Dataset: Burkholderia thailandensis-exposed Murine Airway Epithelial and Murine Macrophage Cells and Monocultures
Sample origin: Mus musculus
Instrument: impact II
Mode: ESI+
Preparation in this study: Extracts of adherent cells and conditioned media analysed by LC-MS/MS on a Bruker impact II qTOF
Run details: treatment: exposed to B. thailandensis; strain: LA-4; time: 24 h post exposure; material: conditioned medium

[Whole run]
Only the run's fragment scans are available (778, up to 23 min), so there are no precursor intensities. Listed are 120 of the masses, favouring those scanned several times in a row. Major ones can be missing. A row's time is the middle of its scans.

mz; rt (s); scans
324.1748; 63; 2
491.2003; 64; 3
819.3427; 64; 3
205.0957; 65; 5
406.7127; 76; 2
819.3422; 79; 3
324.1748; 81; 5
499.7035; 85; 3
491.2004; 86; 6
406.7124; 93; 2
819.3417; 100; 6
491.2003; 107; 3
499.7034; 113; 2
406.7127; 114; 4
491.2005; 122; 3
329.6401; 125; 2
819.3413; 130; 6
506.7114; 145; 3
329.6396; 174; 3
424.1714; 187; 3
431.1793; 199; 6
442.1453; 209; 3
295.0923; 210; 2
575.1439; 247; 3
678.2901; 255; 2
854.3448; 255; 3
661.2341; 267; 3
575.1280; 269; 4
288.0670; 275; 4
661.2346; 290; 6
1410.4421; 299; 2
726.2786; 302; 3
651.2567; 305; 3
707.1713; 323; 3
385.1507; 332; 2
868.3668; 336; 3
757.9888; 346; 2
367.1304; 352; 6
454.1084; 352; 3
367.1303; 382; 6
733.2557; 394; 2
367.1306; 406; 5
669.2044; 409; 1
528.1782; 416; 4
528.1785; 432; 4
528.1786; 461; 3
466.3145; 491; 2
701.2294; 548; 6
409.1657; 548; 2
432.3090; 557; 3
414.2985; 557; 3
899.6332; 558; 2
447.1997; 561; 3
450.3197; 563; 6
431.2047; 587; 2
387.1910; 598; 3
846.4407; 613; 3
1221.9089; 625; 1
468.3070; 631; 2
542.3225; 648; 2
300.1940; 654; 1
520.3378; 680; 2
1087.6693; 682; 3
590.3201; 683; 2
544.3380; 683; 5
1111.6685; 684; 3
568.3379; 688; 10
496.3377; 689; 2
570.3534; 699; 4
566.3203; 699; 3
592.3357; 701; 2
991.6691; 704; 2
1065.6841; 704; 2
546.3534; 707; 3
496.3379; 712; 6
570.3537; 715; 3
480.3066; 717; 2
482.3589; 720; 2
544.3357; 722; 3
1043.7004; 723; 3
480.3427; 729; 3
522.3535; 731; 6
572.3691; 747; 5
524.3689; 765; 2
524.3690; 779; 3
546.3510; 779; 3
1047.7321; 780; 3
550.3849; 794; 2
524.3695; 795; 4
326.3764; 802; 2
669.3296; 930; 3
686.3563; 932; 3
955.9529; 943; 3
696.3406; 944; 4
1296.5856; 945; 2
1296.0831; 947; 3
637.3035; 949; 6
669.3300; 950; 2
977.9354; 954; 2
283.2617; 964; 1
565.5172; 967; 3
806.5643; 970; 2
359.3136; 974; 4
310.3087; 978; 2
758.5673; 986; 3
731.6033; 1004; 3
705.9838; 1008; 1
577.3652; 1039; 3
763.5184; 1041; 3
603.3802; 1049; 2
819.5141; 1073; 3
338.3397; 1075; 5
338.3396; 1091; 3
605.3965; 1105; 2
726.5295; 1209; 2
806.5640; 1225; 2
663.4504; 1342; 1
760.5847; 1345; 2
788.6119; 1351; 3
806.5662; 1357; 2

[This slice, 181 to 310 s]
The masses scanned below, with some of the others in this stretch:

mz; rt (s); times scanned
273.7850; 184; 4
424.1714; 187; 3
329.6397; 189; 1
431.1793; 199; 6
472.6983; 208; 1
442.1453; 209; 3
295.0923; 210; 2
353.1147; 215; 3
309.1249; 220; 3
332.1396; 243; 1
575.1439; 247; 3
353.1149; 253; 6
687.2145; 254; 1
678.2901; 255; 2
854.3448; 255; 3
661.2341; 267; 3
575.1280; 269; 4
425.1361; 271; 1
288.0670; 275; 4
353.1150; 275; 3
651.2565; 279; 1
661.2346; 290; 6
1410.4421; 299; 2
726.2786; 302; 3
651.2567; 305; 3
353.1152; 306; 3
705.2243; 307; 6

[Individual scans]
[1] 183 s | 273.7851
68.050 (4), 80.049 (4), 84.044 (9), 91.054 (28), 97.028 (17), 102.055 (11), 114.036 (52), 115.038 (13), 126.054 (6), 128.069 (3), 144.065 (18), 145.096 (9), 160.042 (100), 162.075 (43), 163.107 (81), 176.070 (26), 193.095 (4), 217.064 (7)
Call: No confident match or formula.

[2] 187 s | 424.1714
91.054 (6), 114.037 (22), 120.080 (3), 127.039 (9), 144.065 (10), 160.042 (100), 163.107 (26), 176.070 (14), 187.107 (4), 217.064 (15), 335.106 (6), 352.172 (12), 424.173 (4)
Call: By mass alone: 163.107 C6H15N2O3+, 144.065 C6H10NO3+, 127.039 C6H7O3+, 91.054 C7H7+.

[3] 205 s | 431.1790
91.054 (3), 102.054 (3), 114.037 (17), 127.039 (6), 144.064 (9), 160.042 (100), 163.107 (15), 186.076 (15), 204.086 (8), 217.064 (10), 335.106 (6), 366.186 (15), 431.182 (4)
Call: By mass alone: 163.107 C6H15N2O3+, 144.064 C6H10NO3+, 127.039 C6H7O3+.

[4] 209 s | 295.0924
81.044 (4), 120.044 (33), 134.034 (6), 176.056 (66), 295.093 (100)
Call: Peaks explained: 176.056 C7H6N5O+, 120.044 C7H6NO+. Ion formula C14H11N6O2+; adduct and structure open. (p = 0.97) Class: Pteridines and derivatives.

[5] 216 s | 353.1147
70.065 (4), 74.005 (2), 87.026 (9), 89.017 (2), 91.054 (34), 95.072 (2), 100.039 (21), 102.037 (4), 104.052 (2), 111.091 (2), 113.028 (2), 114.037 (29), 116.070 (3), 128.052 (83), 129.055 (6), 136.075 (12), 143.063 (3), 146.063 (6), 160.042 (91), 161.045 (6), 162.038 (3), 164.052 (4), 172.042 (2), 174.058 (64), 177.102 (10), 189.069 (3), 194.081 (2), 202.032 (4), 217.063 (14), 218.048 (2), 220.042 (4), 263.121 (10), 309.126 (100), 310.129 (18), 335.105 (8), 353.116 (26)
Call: Fragment formulas: 309.126 C15H21N2O3S+, 160.042 C6H10NO2S+. [M+H]+ of C16H20N2O5S, probably Benzylpenicilloic acid, CC1(C)SC(C(NC(=O)Cc2ccccc2)C(=O)O)NC1C(=O)O. (p = 0.70).
Possible structures for C16H20N2O5S [M+H]+ (probability): Benzylpenicilloic acid, CC1(C)SC(C(NC(=O)Cc2ccccc2)C(=O)O)NC1C(=O)O: 0.70; CC1(C)C(C(=O)O)N2C(=O)C(NC(=O)Cc3ccccc3)C2[SH]1O: 0.07; other: 0.23

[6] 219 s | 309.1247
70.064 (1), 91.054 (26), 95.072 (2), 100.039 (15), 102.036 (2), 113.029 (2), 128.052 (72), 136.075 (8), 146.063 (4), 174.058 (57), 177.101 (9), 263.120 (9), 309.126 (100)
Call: Neutral losses: CH2O2 to 263.120. [M+H]+ of C15H20N2O3S, probably benzylpenilloic acid, CC1(C)SC(CNC(=O)Cc2ccccc2)NC1C(=O)O. (p = 0.79). Class: Carboxylic acids and derivatives.
Possible structures for C15H20N2O3S [M+H]+ (probability): benzylpenilloic acid, CC1(C)SC(CNC(=O)Cc2ccccc2)NC1C(=O)O: 0.79; other: 0.21

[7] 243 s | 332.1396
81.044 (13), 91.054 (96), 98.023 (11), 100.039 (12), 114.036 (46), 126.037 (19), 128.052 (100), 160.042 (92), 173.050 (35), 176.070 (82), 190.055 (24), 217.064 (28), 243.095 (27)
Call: By mass alone: 100.039 C4H6NO2+, 98.023 C4H4NO2+, 91.054 C7H7+, 81.044 C4H5N2+. Often a marker: 91.054 (benzyl or tropylium); isomers are possible.

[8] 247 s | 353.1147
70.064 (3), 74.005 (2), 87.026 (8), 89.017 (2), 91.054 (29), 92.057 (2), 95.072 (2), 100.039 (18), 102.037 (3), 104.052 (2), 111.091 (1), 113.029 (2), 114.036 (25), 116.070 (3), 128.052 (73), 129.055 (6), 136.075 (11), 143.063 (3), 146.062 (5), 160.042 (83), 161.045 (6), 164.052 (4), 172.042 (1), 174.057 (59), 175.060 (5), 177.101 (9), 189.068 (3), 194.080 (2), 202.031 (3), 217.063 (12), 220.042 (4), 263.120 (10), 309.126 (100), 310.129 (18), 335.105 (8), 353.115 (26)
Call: Neutral losses: CO2 to 309.126. Fragments: 309.126 C15H21N2O3S+, 160.042 C6H10NO2S+. [M+H]+ of C16H20N2O5S, probably Benzylpenicilloic acid, CC1(C)SC(C(NC(=O)Cc2ccccc2)C(=O)O)NC1C(=O)O. (p = 0.70). Class: Carboxylic acids and derivatives.
Possible structures for C16H20N2O5S [M+H]+ (probability): Benzylpenicilloic acid, CC1(C)SC(C(NC(=O)Cc2ccccc2)C(=O)O)NC1C(=O)O: 0.70; CC1(C)C(C(=O)O)N2C(=O)C(NC(=O)Cc3ccccc3)C2[SH]1O: 0.07; other: 0.23

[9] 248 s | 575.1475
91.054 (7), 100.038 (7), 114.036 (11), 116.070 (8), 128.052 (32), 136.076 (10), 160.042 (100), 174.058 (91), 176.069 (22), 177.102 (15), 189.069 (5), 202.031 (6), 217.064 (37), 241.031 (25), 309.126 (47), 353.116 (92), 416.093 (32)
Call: By mass alone: 136.076 C8H10NO+, 116.070 C5H10NO2+, 100.038 C4H6NO2+, 91.054 C7H7+.

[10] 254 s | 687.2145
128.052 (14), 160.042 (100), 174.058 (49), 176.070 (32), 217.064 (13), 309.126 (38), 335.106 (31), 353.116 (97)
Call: Tentatively CC1(C)SC(C(NC(=O)Cc2ccccc2)C(=O)N2C(C(NC(=O)Cc3ccccc3)C(=O)O)SC(C)(C)C2C(=O)O)NC1C(=O)O or a related isomer (C32H38N4O9S2, [M+H]+). (p = 0.51).
Possible structures for C32H38N4O9S2 [M+H]+ (probability): CC1(C)SC(C(NC(=O)Cc2ccccc2)C(=O)N2C(C(NC(=O)Cc3ccccc3)C(=O)O)SC(C)(C)C2C(=O)O)NC1C(=O)O: 0.41; other: 0.59

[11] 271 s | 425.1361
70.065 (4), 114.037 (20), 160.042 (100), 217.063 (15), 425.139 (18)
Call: Fragment formulas: 160.042 C6H10NO2S+, 114.037 C5H8NS+, 70.065 C4H8N+. Tentatively Furbucillin, CC(C)CC(OC(=O)c1ccco1)C(=O)NC1C(=O)N2C1SC(C)(C)C2C(=O)O or a related isomer (C19H24N2O7S, [M+H]+). (p = 0.52).
Possible structures for C19H24N2O7S [M+H]+ (probability): Furbucillin, CC(C)CC(OC(=O)c1ccco1)C(=O)NC1C(=O)N2C1SC(C)(C)C2C(=O)O: 0.40; other: 0.60

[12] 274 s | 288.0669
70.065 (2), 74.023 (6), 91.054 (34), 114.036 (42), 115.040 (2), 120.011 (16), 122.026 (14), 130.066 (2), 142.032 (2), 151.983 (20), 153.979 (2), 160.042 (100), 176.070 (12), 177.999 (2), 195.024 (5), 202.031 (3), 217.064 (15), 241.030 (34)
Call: By mass alone: 91.054 C7H7+, 74.023 C2H4NO2+. Often a marker: 91.054 (benzyl or tropylium); isomers are possible. Formula candidates: C15H14NO3S+ 0.30.

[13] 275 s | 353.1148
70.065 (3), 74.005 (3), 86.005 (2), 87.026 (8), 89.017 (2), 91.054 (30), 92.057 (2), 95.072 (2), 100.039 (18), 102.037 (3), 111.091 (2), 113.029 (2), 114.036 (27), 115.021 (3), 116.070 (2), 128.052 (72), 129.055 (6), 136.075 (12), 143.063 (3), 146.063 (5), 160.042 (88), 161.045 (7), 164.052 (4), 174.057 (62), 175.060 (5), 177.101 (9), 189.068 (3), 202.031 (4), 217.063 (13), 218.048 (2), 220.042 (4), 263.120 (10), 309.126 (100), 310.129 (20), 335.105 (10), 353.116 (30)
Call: [M+H]+ of C16H20N2O5S; best candidate, uncertain: Benzylpenicilloic acid, CC1(C)SC(C(NC(=O)Cc2ccccc2)C(=O)O)NC1C(=O)O. (p = 0.70). Class: Carboxylic acids and derivatives.
Possible structures for C16H20N2O5S [M+H]+ (probability): Benzylpenicilloic acid, CC1(C)SC(C(NC(=O)Cc2ccccc2)C(=O)O)NC1C(=O)O: 0.70; CC1(C)C(C(=O)O)N2C(=O)C(NC(=O)Cc3ccccc3)C2[SH]1O: 0.07; other: 0.23

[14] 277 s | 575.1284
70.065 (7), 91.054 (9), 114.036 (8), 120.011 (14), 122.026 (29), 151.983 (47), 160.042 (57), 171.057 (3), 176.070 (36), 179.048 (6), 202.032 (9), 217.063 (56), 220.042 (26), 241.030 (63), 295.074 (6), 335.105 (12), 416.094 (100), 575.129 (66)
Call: Likely CC1(C)SC(C(NC(=O)Cc2ccccc2)C(=O)NC(CSSCC(N)C(=O)O)C(=O)O)NC1C(=O)O or a close isomer (C22H30N4O8S3, [M+H]+). (p = 0.78) Class: Carboxylic acids and derivatives.

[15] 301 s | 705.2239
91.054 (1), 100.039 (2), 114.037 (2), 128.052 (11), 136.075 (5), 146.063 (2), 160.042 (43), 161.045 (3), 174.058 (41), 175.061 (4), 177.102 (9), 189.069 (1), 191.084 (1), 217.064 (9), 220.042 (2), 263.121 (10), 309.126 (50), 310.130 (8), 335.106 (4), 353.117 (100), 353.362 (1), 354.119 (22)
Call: Peaks explained: 174.058 C7H12NO2S+, 160.042 C6H10NO2S+. Ion formula probably C32H41N4O10S2+. (p = 0.81) Class: Carboxylic acids and derivatives.

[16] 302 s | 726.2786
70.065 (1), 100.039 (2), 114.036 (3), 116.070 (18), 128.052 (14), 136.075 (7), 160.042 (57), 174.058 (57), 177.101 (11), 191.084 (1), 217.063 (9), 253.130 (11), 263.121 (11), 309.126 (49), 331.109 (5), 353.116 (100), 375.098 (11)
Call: By mass alone: 136.075 C8H10NO+, 116.070 C5H10NO2+.

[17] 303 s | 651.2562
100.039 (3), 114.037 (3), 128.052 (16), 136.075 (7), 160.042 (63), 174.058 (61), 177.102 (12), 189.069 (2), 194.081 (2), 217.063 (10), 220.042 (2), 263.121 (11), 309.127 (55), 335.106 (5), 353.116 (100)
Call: By mass alone: 136.075 C8H10NO+. Formula candidates: C31H43N2O11S+ 0.24.

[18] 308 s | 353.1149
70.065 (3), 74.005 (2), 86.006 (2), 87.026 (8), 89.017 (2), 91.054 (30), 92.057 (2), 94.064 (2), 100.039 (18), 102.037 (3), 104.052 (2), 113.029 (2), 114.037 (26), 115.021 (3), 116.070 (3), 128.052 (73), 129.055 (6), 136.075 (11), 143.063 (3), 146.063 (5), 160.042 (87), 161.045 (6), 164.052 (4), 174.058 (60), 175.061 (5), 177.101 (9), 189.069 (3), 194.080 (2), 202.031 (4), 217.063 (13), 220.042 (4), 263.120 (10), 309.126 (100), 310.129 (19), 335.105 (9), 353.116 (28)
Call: [M+H]+ of C16H20N2O5S; best candidate, uncertain: Benzylpenicilloic acid, CC1(C)SC(C(NC(=O)Cc2ccccc2)C(=O)O)NC1C(=O)O. (p = 0.70). Class: Carboxylic acids and derivatives.
Possible structures for C16H20N2O5S [M+H]+ (probability): Benzylpenicilloic acid, CC1(C)SC(C(NC(=O)Cc2ccccc2)C(=O)O)NC1C(=O)O: 0.70; CC1(C)C(C(=O)O)N2C(=O)C(NC(=O)Cc3ccccc3)C2[SH]1O: 0.07; other: 0.23

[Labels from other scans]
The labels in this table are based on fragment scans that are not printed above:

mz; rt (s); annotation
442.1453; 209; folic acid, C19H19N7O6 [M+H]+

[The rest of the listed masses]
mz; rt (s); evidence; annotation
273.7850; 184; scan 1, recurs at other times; unknown (perhaps background, or a peak's tail)
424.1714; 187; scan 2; unknown
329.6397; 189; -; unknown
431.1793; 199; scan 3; unknown
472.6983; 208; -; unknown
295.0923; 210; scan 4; C14H11N6O2+
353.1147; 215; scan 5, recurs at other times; likely Benzylpenicilloic acid, C16H20N2O5S [M+H]+ (perhaps background, or a peak's tail)
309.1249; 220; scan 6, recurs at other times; likely benzylpenilloic acid, C15H20N2O3S [M+H]+ (perhaps background, or a peak's tail)
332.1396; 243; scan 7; unknown
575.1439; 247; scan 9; unknown
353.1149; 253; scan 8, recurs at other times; likely Benzylpenicilloic acid, C16H20N2O5S [M+H]+ (perhaps background, or a peak's tail)
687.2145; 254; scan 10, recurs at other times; tentatively CC1(C)SC(C(NC(=O)Cc2ccccc2)C(=O)N2C(C(NC(=O)Cc3ccccc3)C(=O)O)SC(C)(C)C2C(=O)O)NC1C(=O)O or an isomer, C32H38N4O9S2 [M+H]+ (perhaps background, or a peak's tail)
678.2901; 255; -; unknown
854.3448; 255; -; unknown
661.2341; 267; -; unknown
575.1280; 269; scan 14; likely CC1(C)SC(C(NC(=O)Cc2ccccc2)C(=O)NC(CSSCC(N)C(=O)O)C(=O)O)NC1C(=O)O or an isomer, C22H30N4O8S3 [M+H]+
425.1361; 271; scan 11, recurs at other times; tentatively Furbucillin or an isomer, C19H24N2O7S [M+H]+ (perhaps background, or a peak's tail)
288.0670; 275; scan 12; unknown
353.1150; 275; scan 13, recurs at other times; tentatively Benzylpenicilloic acid, C16H20N2O5S [M+H]+ (perhaps background, or a peak's tail)
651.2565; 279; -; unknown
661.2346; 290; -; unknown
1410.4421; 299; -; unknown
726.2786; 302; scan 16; unknown
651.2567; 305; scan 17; unknown
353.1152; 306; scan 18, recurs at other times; tentatively Benzylpenicilloic acid, C16H20N2O5S [M+H]+ (perhaps background, or a peak's tail)
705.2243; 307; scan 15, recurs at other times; tentatively C32H41N4O10S2+ (perhaps background, or a peak's tail)